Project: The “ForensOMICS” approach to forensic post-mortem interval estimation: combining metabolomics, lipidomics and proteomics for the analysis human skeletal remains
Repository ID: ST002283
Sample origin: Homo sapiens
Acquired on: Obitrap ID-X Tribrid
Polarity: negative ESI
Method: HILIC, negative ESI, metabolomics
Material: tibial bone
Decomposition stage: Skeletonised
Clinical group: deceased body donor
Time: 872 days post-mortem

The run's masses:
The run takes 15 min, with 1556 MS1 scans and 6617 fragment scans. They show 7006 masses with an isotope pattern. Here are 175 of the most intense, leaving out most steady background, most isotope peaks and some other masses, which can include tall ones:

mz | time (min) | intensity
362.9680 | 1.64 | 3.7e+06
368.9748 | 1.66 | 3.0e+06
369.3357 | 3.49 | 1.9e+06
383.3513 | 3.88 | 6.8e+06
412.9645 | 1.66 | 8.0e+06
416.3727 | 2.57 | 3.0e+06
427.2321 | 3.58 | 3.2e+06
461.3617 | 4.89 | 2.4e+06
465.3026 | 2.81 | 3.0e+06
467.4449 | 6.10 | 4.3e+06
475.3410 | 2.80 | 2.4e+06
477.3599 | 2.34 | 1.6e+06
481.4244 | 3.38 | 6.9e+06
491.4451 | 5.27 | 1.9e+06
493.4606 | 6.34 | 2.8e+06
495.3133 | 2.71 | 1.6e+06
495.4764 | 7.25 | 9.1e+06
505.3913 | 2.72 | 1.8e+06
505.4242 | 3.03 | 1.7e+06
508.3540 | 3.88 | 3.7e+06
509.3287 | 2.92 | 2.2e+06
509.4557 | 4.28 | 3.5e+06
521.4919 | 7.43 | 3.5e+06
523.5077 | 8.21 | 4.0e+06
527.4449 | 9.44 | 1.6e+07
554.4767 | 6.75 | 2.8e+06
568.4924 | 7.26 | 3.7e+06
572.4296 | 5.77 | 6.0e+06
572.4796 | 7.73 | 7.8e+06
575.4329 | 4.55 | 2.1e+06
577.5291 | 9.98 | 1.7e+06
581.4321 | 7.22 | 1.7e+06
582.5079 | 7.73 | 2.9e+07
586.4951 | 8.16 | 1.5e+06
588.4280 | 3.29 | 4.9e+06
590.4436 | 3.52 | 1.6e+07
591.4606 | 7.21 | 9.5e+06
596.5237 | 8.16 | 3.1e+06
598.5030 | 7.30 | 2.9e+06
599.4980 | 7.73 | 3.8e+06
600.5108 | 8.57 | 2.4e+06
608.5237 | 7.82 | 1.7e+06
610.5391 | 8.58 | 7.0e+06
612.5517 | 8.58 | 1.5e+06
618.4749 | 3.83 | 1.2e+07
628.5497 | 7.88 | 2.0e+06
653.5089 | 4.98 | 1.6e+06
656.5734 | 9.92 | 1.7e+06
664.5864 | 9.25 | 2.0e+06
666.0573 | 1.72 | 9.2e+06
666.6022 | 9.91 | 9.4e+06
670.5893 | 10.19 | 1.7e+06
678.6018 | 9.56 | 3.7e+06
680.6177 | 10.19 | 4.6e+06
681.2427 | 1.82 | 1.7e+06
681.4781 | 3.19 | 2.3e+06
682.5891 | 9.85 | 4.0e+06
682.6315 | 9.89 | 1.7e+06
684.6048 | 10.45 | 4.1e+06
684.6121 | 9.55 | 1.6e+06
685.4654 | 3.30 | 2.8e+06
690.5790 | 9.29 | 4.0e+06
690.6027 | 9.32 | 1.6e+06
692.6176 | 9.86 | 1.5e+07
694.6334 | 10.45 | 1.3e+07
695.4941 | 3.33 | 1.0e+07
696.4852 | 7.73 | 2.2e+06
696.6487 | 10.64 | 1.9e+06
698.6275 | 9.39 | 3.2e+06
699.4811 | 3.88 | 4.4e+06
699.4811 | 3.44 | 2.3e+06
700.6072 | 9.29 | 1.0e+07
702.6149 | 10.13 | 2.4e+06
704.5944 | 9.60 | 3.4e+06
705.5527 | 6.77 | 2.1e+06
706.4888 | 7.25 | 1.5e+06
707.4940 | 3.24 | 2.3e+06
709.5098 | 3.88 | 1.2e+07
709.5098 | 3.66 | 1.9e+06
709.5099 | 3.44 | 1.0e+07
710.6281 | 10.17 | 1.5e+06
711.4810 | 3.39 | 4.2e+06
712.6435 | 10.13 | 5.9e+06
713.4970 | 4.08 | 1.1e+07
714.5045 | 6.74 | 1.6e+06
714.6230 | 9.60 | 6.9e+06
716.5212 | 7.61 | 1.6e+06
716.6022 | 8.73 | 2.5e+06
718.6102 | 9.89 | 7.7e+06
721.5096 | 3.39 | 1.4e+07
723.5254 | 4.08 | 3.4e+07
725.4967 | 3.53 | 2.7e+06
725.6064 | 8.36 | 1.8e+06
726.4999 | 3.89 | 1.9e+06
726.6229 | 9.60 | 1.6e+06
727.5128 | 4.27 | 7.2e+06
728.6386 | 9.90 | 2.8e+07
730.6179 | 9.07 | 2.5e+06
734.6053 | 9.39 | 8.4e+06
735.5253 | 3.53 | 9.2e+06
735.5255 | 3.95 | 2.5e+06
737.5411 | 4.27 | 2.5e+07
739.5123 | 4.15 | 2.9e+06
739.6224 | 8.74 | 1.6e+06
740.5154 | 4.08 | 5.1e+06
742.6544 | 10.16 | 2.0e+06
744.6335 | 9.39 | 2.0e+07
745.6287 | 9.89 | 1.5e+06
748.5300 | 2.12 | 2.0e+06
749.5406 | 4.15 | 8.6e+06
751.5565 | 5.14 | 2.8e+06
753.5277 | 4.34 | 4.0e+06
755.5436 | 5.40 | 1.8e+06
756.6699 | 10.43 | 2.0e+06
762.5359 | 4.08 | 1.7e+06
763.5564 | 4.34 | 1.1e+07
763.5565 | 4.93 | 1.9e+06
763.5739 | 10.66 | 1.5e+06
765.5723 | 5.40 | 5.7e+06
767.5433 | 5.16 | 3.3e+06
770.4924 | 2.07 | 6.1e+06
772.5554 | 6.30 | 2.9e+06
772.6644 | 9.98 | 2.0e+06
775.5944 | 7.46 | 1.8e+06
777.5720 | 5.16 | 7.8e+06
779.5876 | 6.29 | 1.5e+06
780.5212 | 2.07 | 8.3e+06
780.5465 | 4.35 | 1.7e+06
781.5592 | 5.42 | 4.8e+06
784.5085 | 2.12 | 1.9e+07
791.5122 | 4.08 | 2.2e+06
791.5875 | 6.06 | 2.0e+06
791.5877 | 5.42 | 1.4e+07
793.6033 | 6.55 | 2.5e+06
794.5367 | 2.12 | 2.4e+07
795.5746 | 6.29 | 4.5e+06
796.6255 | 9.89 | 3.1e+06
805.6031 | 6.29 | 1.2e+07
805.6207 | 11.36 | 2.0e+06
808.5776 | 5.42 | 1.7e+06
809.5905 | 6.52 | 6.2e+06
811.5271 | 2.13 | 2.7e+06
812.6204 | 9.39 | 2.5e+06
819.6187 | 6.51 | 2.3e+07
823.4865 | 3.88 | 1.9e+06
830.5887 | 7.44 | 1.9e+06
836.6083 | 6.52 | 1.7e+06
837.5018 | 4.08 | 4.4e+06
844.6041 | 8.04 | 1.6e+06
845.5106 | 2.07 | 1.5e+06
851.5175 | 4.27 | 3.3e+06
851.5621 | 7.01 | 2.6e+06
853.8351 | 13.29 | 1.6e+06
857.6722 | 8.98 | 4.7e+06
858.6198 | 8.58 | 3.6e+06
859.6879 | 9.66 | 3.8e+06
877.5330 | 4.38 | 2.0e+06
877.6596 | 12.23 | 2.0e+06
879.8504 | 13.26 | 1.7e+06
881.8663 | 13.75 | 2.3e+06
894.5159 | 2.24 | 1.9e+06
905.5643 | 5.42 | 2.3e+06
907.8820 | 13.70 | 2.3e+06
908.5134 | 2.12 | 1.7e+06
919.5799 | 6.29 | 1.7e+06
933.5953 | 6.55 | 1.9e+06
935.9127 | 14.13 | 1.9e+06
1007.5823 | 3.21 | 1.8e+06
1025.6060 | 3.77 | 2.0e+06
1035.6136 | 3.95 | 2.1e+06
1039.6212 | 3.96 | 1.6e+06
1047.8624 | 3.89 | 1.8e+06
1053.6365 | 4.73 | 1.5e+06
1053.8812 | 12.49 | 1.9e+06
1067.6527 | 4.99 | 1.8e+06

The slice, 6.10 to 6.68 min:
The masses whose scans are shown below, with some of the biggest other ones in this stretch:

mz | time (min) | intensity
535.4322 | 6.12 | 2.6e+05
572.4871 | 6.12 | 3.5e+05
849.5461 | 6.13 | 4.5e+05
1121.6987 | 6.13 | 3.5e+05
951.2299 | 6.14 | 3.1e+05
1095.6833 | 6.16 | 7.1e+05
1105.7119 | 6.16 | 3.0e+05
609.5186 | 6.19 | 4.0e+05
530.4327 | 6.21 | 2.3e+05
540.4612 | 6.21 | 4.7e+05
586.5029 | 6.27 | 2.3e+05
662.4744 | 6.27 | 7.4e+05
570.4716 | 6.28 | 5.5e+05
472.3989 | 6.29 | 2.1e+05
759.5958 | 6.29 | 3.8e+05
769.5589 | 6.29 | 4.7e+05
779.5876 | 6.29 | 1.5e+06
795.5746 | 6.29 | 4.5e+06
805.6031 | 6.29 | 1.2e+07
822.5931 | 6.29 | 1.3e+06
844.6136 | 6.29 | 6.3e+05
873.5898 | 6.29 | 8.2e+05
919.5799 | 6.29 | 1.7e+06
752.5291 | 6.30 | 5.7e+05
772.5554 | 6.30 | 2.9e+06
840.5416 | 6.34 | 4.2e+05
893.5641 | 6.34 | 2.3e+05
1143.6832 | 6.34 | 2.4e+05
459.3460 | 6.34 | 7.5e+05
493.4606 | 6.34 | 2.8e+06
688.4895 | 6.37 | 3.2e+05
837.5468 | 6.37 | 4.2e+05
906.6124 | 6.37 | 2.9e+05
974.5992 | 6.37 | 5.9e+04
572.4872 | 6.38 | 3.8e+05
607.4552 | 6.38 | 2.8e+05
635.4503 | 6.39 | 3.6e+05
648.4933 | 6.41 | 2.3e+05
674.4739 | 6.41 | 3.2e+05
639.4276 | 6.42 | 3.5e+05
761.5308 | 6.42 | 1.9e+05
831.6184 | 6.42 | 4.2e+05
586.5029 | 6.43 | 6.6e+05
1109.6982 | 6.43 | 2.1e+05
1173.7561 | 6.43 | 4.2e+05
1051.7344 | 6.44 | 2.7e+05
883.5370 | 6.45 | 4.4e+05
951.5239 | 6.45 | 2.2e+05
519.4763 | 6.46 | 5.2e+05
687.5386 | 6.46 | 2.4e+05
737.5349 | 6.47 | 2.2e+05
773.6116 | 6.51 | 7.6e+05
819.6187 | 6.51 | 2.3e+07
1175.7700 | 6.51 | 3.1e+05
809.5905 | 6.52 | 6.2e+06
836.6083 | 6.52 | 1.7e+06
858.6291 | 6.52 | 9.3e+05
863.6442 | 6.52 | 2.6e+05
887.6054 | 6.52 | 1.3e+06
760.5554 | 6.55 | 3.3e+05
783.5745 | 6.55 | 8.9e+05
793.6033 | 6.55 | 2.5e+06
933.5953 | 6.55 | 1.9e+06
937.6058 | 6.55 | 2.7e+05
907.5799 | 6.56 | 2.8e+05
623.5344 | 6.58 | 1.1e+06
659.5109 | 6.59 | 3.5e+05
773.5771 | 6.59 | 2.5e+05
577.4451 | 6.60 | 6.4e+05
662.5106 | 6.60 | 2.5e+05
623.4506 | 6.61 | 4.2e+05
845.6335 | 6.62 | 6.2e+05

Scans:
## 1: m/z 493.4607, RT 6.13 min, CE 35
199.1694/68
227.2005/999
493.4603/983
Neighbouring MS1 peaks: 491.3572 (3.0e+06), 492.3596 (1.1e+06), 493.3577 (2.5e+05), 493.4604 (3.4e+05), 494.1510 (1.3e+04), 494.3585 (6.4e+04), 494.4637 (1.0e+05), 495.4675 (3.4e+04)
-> C32H61O3-; most likely C32H62O3 as [M-H]-. No structure assigned. A better scan would help confirm this.
Ranked candidates for C32H62O3 [M-H]-: 14-hydroxytetradecyl (Z)-octadec-9-enoate, CCCCCCCCC=CCCCCCCCC(=O)OCCCCCCCCCCCCCCO: 19%; not listed: 81%
Peaks: 199.1694 C12H23O2-; 227.2005 C14H27O2-; 493.4603 precursor

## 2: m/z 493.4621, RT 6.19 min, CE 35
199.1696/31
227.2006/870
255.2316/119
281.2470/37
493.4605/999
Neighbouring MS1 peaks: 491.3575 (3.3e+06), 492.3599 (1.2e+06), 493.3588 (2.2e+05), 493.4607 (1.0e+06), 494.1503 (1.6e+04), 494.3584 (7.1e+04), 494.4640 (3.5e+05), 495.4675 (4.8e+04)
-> Ion formula probably C32H61O3-.
Ranked candidates for C32H62O3 [M-H]-: [(Z,12R)-12-hydroxyoctadec-9-enyl] tetradecanoate, CCCCCCCCCCCCCC(=O)OCCCCCCCCC=CCC(O)CCCCCC: 42%; 14-hydroxytetradecyl (Z)-octadec-9-enoate, CCCCCCCCC=CCCCCCCCC(=O)OCCCCCCCCCCCCCCO: 4%; not listed: 54%
Peaks: 227.2006 C14H27O2-; 255.2316 C16H31O2-; 281.2470 C18H33O2-; 493.4605 precursor

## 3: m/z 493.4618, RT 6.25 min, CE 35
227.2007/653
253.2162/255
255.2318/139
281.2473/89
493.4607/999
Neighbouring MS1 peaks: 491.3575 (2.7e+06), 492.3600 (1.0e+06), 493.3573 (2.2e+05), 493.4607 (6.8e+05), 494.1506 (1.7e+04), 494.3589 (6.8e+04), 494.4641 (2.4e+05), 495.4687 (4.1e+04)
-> Ion formula probably C32H61O3-.
Ranked candidates for C32H62O3 [M-H]-: [(Z,12R)-12-hydroxyoctadec-9-enyl] tetradecanoate, CCCCCCCCCCCCCC(=O)OCCCCCCCCC=CCC(O)CCCCCC: 42%; 14-hydroxytetradecyl (Z)-octadec-9-enoate, CCCCCCCCC=CCCCCCCCC(=O)OCCCCCCCCCCCCCCO: 4%; not listed: 54%
Peaks: 227.2007 C14H27O2-; 253.2162 C16H29O2-; 255.2318 C16H31O2-; 281.2473 C18H33O2-; 493.4607 precursor

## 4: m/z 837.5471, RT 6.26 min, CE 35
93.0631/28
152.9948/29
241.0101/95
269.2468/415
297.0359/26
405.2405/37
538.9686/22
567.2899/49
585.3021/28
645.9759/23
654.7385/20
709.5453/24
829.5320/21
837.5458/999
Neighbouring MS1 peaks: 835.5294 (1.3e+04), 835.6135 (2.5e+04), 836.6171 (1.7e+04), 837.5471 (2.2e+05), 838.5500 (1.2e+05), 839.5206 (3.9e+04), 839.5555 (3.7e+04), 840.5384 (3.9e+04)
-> The fragments point to phosphatidylinositol: PI 17:0_17:0, C43H83O13P, [M-H]-.
Peaks: 152.9948 C3H6O5P-; 241.0101 C6H10O8P-; 269.2468 C17H33O2-; 297.0359 C9H14O9P-; 405.2405 C27H33O3-; 567.2899 C26H48O11P-; 585.3021 C26H50O12P-; 837.5458 precursor

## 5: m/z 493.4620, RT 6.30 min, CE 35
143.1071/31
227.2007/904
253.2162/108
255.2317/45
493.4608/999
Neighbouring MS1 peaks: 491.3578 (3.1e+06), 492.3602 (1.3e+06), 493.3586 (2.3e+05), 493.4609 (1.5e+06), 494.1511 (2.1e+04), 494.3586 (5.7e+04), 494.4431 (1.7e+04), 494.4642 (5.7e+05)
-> Ion formula probably C32H61O3-.
Ranked candidates for C32H62O3 [M-H]-: [(Z,12R)-12-hydroxyoctadec-9-enyl] tetradecanoate, CCCCCCCCCCCCCC(=O)OCCCCCCCCC=CCC(O)CCCCCC: 42%; 14-hydroxytetradecyl (Z)-octadec-9-enoate, CCCCCCCCC=CCCCCCCCC(=O)OCCCCCCCCCCCCCCO: 4%; not listed: 54%
Peaks: 227.2007 C14H27O2-; 253.2162 C16H29O2-; 255.2317 C16H31O2-; 493.4608 precursor

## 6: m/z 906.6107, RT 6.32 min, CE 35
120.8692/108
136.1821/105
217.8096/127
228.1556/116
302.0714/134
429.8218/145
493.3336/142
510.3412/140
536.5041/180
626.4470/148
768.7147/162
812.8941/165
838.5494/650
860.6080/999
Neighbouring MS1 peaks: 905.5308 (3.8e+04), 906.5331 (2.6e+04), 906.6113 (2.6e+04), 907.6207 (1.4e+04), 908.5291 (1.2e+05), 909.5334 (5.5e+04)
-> Ion formula probably C47H88NO15-. A better scan would help confirm this.
Peaks: 302.0714 C8H16NO11-; 493.3336 C35H43NO-•; 510.3412 C28H48NO7-; 626.4470 C31H64NO11-; 838.5494 C42H80NO15-; 860.6080 C46H86NO13-

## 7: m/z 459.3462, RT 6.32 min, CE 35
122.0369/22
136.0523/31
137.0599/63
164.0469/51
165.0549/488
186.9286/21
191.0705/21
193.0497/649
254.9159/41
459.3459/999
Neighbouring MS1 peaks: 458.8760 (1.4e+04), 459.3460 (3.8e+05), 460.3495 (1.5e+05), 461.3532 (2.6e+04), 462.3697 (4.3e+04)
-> C29H47O4-; most likely C29H48O4 as [M-H]-. No structure assigned.
Peaks: 137.0599 C8H9O2-; 165.0549 C9H9O3-; 193.0497 C10H9O4-; 459.3459 precursor

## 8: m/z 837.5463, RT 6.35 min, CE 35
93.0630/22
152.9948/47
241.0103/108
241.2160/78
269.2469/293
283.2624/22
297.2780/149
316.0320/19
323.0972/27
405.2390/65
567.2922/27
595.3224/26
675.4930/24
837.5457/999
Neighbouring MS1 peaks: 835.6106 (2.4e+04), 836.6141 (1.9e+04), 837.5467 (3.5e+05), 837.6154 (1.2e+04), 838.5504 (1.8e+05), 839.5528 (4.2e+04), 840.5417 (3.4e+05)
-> Level 3: PI 17:0_17:0 | C43H83O13P | [M-H]-.
Peaks: 152.9948 C3H6O5P-; 241.0103 C6H10O8P-; 241.2160 C15H29O2-; 269.2469 C17H33O2-; 283.2624 C18H35O2-; 297.2780 C19H37O2-; 405.2390 C20H38O6P-; 567.2922 C26H48O11P-; 595.3224 C28H52O11P-; 675.4930 C37H72O8P-; 837.5457 precursor

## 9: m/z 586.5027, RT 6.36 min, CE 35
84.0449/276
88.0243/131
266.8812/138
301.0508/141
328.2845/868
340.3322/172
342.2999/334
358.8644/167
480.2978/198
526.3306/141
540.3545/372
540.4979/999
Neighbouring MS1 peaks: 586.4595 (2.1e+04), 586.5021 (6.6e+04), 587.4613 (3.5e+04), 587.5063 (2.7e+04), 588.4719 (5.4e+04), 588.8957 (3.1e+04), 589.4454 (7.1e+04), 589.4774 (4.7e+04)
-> The ion is C34H68NO6-. Class: Sphingolipids.
Peaks: 84.0449 C4H6NO-; 328.2845 C19H38NO3-; 342.2999 C20H40NO3-; 540.4979 C33H66NO4-

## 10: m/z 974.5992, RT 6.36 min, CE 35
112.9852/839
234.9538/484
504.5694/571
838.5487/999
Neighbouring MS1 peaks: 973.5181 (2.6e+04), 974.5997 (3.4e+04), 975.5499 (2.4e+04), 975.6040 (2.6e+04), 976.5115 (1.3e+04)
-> Ion formula probably C48H89NNaO17-. Another ion of the same compound would help confirm this.
Peaks: 112.9852 C2H2NaO4-

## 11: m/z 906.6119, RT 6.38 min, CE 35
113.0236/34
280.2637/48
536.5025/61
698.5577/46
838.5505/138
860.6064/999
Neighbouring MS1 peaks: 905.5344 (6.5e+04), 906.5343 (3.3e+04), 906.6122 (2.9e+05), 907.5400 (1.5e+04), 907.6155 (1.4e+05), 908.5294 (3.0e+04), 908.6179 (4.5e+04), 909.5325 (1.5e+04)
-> The ion is C47H88NO15-. Class: Sphingolipids.
Peaks: 280.2637 C18H34NO-; 536.5025 C34H66NO3-; 838.5505 C42H80NO15-; 860.6064 C46H86NO13-

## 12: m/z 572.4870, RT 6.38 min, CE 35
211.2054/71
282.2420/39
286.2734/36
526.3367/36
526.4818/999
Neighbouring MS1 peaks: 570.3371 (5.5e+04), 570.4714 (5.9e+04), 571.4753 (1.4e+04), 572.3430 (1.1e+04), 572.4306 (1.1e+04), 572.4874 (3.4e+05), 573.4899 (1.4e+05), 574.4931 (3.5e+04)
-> The ion is C33H66NO6-. Class: Sphingolipids.
Peaks: 211.2054 C14H27O-; 526.4818 C32H64NO4-

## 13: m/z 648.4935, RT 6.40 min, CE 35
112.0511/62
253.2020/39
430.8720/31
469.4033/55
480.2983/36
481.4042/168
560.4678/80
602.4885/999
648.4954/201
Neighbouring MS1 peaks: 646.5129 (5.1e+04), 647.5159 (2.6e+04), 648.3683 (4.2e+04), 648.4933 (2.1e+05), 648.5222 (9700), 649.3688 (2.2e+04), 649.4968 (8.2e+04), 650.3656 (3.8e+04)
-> The ion is C37H66N3O6-. Class: Prenol lipids.
Peaks: 112.0511 C4H6N3O-; 469.4033 C32H53O2-; 602.4885 C36H64N3O4-; 648.4954 precursor

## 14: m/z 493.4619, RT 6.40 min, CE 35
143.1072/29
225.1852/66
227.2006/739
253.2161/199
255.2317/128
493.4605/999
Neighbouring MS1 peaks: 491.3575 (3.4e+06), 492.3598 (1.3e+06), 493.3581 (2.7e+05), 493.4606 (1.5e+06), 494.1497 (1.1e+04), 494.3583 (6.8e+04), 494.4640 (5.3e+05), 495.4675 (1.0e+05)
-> Ion formula probably C32H61O3-.
Ranked candidates for C32H62O3 [M-H]-: [(Z,12R)-12-hydroxyoctadec-9-enyl] tetradecanoate, CCCCCCCCCCCCCC(=O)OCCCCCCCCC=CCC(O)CCCCCC: 42%; 14-hydroxytetradecyl (Z)-octadec-9-enoate, CCCCCCCCC=CCCCCCCCC(=O)OCCCCCCCCCCCCCCO: 4%; not listed: 54%
Peaks: 225.1852 C14H25O2-; 227.2006 C14H27O2-; 253.2161 C16H29O2-; 255.2317 C16H31O2-; 493.4605 precursor

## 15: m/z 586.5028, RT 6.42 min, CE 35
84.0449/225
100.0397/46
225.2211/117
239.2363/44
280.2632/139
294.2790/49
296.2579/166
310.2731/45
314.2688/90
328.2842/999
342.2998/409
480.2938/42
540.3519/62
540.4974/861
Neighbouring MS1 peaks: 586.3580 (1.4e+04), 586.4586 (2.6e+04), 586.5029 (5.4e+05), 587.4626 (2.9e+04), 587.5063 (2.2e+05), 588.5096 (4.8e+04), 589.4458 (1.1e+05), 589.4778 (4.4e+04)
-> The ion is C34H68NO6-. Class: Sphingolipids.
Peaks: 84.0449 C4H6NO-; 100.0397 C4H6NO2-; 225.2211 C15H29O-; 239.2363 C16H31O-; 280.2632 C18H34NO-; 294.2790 C19H36NO-; 296.2579 C18H34NO2-; 310.2731 C19H36NO2-; 314.2688 C18H36NO3-; 328.2842 C19H38NO3-; 342.2998 C20H40NO3-; 540.4974 C33H66NO4-

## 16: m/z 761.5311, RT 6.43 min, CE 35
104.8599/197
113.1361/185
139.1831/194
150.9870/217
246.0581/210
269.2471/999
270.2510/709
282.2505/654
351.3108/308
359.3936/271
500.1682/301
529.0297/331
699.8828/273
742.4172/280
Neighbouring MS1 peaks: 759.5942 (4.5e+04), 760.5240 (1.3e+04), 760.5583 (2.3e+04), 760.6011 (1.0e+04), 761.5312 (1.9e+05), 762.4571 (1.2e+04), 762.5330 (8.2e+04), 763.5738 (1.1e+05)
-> C41H78O10P-; most likely C41H79O10P as [M-H]-. No structure assigned. Some main peaks are unassigned, so the spectrum may be mixed.

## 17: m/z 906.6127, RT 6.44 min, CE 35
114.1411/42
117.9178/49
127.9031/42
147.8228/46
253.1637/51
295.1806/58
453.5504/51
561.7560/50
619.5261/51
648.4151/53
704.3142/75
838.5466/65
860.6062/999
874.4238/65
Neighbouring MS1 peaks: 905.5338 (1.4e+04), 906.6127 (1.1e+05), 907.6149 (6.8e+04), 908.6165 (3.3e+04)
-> Ion formula probably C47H88NO15-. A better scan would help confirm this.
Peaks: 253.1637 C11H25O6-; 619.5261 C39H71O5-; 648.4151 C29H62NO14-; 838.5466 C42H80NO15-; 860.6062 C46H86NO13-

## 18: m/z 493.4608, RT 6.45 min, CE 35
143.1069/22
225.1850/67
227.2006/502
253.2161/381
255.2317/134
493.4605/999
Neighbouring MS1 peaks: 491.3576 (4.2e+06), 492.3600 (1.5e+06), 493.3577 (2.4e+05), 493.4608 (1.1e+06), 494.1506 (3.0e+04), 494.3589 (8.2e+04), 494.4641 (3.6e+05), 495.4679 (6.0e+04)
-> Ion formula probably C32H61O3-.
Ranked candidates for C32H62O3 [M-H]-: [(Z,12R)-12-hydroxyoctadec-9-enyl] tetradecanoate, CCCCCCCCCCCCCC(=O)OCCCCCCCCC=CCC(O)CCCCCC: 42%; 14-hydroxytetradecyl (Z)-octadec-9-enoate, CCCCCCCCC=CCCCCCCCC(=O)OCCCCCCCCCCCCCCO: 4%; not listed: 54%
Peaks: 143.1069 C8H15O2-; 225.1850 C14H25O2-; 227.2006 C14H27O2-; 253.2161 C16H29O2-; 255.2317 C16H31O2-; 493.4605 precursor

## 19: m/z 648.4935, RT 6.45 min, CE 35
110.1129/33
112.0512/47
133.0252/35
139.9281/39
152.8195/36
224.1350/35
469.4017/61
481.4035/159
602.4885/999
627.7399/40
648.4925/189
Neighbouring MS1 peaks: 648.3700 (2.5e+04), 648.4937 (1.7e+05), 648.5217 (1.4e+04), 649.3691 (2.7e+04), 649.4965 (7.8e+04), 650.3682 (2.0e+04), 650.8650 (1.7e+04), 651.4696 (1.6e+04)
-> The ion is C37H66N3O6-. Class: Prenol lipids.
Peaks: 112.0512 C4H6N3O-; 469.4017 C32H53O2-; 481.4035 C33H53O2-; 602.4885 C36H64N3O4-; 648.4925 precursor

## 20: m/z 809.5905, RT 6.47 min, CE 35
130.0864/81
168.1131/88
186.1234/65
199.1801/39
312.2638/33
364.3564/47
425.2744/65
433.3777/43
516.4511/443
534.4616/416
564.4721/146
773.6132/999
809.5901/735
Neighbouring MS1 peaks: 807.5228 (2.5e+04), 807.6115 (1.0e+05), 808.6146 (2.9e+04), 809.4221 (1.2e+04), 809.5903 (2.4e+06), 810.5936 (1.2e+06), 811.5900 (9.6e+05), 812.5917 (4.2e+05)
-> Precursor loses HCl to 773.6132. No formula scored well. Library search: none.

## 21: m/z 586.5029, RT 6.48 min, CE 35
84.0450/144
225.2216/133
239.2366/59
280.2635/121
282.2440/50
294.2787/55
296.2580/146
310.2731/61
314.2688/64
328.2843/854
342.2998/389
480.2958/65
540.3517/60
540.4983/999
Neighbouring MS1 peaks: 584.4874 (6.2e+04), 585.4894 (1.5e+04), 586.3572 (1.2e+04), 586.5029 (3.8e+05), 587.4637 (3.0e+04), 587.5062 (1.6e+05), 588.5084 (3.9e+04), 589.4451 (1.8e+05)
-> The ion is C34H68NO6-. Class: Sphingolipids.
Peaks: 84.0450 C4H6NO-; 225.2216 C15H29O-; 239.2366 C16H31O-; 280.2635 C18H34NO-; 294.2787 C19H36NO-; 296.2580 C18H34NO2-; 310.2731 C19H36NO2-; 314.2688 C18H36NO3-; 328.2843 C19H38NO3-; 342.2998 C20H40NO3-; 540.4983 C33H66NO4-

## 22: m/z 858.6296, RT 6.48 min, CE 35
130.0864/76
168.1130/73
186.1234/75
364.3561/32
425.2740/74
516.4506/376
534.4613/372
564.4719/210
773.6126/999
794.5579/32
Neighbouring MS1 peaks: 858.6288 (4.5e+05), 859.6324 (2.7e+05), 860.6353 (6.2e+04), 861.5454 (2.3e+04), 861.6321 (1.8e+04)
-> No formula scored well. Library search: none.

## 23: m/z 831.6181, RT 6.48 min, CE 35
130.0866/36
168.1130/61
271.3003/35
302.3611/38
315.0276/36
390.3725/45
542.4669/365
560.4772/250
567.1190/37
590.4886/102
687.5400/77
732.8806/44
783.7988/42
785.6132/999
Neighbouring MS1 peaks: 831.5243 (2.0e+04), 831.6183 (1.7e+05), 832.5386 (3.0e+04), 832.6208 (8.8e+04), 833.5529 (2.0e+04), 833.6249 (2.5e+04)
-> Precursor loses CH2O2 to 785.6132. No formula scored well. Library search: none.

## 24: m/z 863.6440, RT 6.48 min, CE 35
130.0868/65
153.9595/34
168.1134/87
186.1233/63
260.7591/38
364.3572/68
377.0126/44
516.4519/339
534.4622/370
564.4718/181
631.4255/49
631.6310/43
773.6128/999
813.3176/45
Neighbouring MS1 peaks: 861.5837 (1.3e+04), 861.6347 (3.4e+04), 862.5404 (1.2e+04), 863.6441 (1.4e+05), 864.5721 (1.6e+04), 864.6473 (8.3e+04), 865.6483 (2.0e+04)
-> No formula scored well. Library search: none.

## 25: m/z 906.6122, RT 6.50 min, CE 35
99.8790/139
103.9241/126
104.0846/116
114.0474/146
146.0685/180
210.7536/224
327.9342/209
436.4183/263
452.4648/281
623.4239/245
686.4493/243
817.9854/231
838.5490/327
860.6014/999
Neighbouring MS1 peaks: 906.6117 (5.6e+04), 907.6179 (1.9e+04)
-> Ion formula probably C47H88NO15-. A better scan would help confirm this.

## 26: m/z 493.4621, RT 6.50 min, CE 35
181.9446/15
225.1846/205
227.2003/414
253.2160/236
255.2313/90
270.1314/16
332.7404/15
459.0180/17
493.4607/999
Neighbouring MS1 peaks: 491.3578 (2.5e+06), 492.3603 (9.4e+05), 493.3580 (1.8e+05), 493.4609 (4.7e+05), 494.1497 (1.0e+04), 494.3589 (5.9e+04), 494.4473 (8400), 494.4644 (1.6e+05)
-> Ion formula probably C32H61O3-.
Ranked candidates for C32H62O3 [M-H]-: [(Z,12R)-12-hydroxyoctadec-9-enyl] tetradecanoate, CCCCCCCCCCCCCC(=O)OCCCCCCCCC=CCC(O)CCCCCC: 42%; 14-hydroxytetradecyl (Z)-octadec-9-enoate, CCCCCCCCC=CCCCCCCCC(=O)OCCCCCCCCCCCCCCO: 4%; not listed: 54%
Peaks: 225.1846 C14H25O2-; 227.2003 C14H27O2-; 253.2160 C16H29O2-; 255.2313 C16H31O2-; 493.4607 precursor

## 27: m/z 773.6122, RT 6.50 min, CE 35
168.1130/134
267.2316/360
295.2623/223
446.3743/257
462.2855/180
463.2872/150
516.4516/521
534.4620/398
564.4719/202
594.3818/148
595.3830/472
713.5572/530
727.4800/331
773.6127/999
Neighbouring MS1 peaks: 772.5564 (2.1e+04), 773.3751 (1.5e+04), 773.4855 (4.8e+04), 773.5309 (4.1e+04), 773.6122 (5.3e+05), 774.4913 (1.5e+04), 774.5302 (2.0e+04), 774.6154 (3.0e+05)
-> No formula scored well. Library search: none.

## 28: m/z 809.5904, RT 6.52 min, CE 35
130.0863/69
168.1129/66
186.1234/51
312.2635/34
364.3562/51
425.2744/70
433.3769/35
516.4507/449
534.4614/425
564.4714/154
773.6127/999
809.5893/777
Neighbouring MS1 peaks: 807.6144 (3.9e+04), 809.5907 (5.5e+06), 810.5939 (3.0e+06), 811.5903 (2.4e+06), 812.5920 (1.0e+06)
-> Precursor loses HCl to 773.6127. No formula scored well. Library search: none.

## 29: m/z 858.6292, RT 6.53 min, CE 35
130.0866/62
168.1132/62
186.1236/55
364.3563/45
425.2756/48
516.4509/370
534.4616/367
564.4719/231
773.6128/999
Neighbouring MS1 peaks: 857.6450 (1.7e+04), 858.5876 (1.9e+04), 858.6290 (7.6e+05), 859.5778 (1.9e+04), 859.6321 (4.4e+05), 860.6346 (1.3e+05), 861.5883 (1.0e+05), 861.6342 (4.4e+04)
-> No formula scored well. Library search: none.

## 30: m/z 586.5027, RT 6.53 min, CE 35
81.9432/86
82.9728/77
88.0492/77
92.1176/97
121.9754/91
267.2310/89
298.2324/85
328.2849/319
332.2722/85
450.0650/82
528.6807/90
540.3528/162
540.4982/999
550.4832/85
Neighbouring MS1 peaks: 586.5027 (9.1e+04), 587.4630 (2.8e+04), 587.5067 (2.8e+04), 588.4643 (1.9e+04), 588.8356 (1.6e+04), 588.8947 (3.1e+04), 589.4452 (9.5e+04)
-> Ion formula probably C34H68NO6-. Class: Sphingolipids.
Peaks: 267.2310 C17H31O2-; 328.2849 C19H38NO3-; 540.4982 C33H66NO4-

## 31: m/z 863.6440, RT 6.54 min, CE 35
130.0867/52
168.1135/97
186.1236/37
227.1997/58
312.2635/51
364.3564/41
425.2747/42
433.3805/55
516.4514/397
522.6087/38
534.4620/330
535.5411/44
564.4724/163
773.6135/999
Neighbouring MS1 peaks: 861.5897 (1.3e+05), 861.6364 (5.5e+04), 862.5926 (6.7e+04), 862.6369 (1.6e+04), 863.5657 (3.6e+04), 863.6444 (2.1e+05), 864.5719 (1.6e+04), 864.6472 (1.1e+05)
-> No formula scored well. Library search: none.

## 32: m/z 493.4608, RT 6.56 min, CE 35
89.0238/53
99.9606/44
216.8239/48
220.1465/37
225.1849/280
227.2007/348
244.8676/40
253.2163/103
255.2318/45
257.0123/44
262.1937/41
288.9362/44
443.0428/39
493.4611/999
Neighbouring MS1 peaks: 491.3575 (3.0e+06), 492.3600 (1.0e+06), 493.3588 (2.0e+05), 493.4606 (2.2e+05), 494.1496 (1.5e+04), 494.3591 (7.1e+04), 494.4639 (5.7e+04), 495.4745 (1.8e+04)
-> Ion formula probably C32H61O3-.
Ranked candidates for C32H62O3 [M-H]-: [(Z,12R)-12-hydroxyoctadec-9-enyl] tetradecanoate, CCCCCCCCCCCCCC(=O)OCCCCCCCCC=CCC(O)CCCCCC: 42%; 14-hydroxytetradecyl (Z)-octadec-9-enoate, CCCCCCCCC=CCCCCCCCC(=O)OCCCCCCCCCCCCCCO: 4%; not listed: 54%
Peaks: 89.0238 C3H5O3-; 225.1849 C14H25O2-; 227.2007 C14H27O2-; 253.2163 C16H29O2-; 255.2318 C16H31O2-; 493.4611 precursor

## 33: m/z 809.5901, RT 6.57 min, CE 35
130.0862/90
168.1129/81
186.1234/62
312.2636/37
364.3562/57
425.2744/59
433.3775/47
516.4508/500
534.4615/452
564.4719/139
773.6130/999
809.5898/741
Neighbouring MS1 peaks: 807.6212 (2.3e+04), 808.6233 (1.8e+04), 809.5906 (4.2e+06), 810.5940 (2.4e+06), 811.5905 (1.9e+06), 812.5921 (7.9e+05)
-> Precursor loses HCl to 773.6130. No formula scored well. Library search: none.

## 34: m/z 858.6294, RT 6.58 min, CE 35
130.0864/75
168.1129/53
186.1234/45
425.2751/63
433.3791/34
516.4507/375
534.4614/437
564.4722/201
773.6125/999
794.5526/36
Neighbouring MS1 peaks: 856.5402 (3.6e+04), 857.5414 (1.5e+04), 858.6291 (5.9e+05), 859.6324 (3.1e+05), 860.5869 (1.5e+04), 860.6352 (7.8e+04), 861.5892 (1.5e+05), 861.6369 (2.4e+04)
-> No formula scored well. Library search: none.

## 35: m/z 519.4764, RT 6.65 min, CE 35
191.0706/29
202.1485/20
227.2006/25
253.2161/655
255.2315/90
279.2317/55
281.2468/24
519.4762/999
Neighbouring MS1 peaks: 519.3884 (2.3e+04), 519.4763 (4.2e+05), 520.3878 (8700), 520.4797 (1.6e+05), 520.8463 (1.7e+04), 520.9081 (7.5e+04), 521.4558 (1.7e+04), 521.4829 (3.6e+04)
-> C34H63O3-; most likely C34H64O3 as [M-H]-. No structure assigned.
Ranked candidates for C34H64O3 [M-H]-: [(Z,12R)-12-hydroxyoctadec-9-enyl] (Z)-hexadec-9-enoate, CCCCCCC=CCCCCCCCC(=O)OCCCCCCCCC=CCC(O)CCCCCC: 20%; [(Z)-hexadec-9-enoyl] octadecanoate, CCCCCCC=CCCCCCCCC(=O)OC(=O)CCCCCCCCCCCCCCCCC: 12%; 16-hydroxyhexadecyl (9Z,12Z)-octadeca-9,12-dienoate, CCCCCC=CCC=CCCCCCCCC(=O)OCCCCCCCCCCCCCCCCO: 6%; not listed: 62%
Peaks: 253.2161 C16H29O2-; 255.2315 C16H31O2-; 279.2317 C18H31O2-; 519.4762 precursor

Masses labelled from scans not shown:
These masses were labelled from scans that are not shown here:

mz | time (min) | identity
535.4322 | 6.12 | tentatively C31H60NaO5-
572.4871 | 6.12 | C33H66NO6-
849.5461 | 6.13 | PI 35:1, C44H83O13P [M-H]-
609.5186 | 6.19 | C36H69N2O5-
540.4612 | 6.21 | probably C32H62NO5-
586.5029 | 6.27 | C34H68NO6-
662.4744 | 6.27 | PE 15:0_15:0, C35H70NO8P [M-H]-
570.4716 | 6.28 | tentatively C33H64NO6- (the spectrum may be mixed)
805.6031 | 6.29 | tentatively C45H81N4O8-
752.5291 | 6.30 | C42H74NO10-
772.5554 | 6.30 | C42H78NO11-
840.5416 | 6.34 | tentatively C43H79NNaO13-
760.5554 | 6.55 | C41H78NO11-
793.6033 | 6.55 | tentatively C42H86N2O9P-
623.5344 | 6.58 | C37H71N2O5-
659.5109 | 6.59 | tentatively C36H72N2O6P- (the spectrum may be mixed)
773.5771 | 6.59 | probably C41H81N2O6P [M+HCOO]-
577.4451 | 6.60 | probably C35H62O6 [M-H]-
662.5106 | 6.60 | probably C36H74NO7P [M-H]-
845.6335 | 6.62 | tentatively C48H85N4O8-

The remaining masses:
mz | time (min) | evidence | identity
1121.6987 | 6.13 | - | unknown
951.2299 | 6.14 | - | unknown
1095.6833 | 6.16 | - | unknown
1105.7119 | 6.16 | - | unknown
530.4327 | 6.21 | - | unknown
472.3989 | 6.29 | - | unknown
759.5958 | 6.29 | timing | probably [M-H]- of the molecule that gives 805.6031 (tentatively C44H80N4O6)
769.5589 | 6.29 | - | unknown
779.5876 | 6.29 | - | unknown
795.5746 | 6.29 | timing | probably [M+Cl]- of the molecule that gives 805.6031 (tentatively C44H80N4O6)
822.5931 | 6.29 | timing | probably [M+NO3]- of the molecule that gives 805.6031 (tentatively C44H80N4O6)
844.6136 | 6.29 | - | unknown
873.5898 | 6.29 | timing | probably [M+HCOO+HCOONa]- of the molecule that gives 805.6031 (tentatively C44H80N4O6)
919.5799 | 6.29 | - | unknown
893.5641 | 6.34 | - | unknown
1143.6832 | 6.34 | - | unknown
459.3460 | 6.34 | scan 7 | probably C29H48O4 [M-H]-
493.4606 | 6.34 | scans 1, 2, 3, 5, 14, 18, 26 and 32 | probably C32H62O3 [M-H]-
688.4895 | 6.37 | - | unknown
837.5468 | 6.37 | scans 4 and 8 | PI 17:0_17:0, C43H83O13P [M-H]-
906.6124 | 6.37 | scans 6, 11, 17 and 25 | tentatively C47H88NO15-
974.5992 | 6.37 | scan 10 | tentatively C48H89NNaO17-
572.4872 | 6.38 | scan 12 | C33H66NO6-
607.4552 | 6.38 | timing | probably [M+CF3COO]- of the molecule that gives 493.4606 (C32H62O3)
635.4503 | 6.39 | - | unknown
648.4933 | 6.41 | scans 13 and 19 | C37H66N3O6-
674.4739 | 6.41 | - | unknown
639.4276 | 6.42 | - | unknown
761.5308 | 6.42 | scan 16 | probably C41H79O10P [M-H]- (the spectrum may be mixed)
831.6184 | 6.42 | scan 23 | unknown
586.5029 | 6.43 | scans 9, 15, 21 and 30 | C34H68NO6-
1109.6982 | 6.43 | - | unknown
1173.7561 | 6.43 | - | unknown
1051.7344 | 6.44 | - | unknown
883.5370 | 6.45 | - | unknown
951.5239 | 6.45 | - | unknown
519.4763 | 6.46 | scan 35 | probably C34H64O3 [M-H]-
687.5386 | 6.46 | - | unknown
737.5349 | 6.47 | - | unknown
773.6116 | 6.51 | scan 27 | unknown
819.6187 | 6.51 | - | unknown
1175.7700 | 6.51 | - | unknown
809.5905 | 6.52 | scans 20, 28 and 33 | unknown
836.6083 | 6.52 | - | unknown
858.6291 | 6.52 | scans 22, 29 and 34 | unknown
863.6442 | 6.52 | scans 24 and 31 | unknown
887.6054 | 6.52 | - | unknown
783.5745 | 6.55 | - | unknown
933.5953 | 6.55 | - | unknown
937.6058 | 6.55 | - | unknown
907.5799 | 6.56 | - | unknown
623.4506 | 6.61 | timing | probably [M+HCOO]- of the molecule that gives 577.4451 (C35H62O6)

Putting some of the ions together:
- At 6.29 min, 5 masses probably come from one molecule, C44H80N4O6: 805.6031 [M+HCOO]-, 759.5958 [M-H]-, 795.5746 [M+Cl]-, 822.5931 [M+NO3]- and 873.5898 [M+HCOO+HCOONa]-.
- At 6.34 min, 2 masses probably come from one molecule, C32H62O3: 493.4606 [M-H]- and 607.4552 [M+CF3COO]-.
- At 6.60 min, 2 masses probably come from one molecule, C35H62O6: 577.4451 [M-H]- and 623.4506 [M+HCOO]-.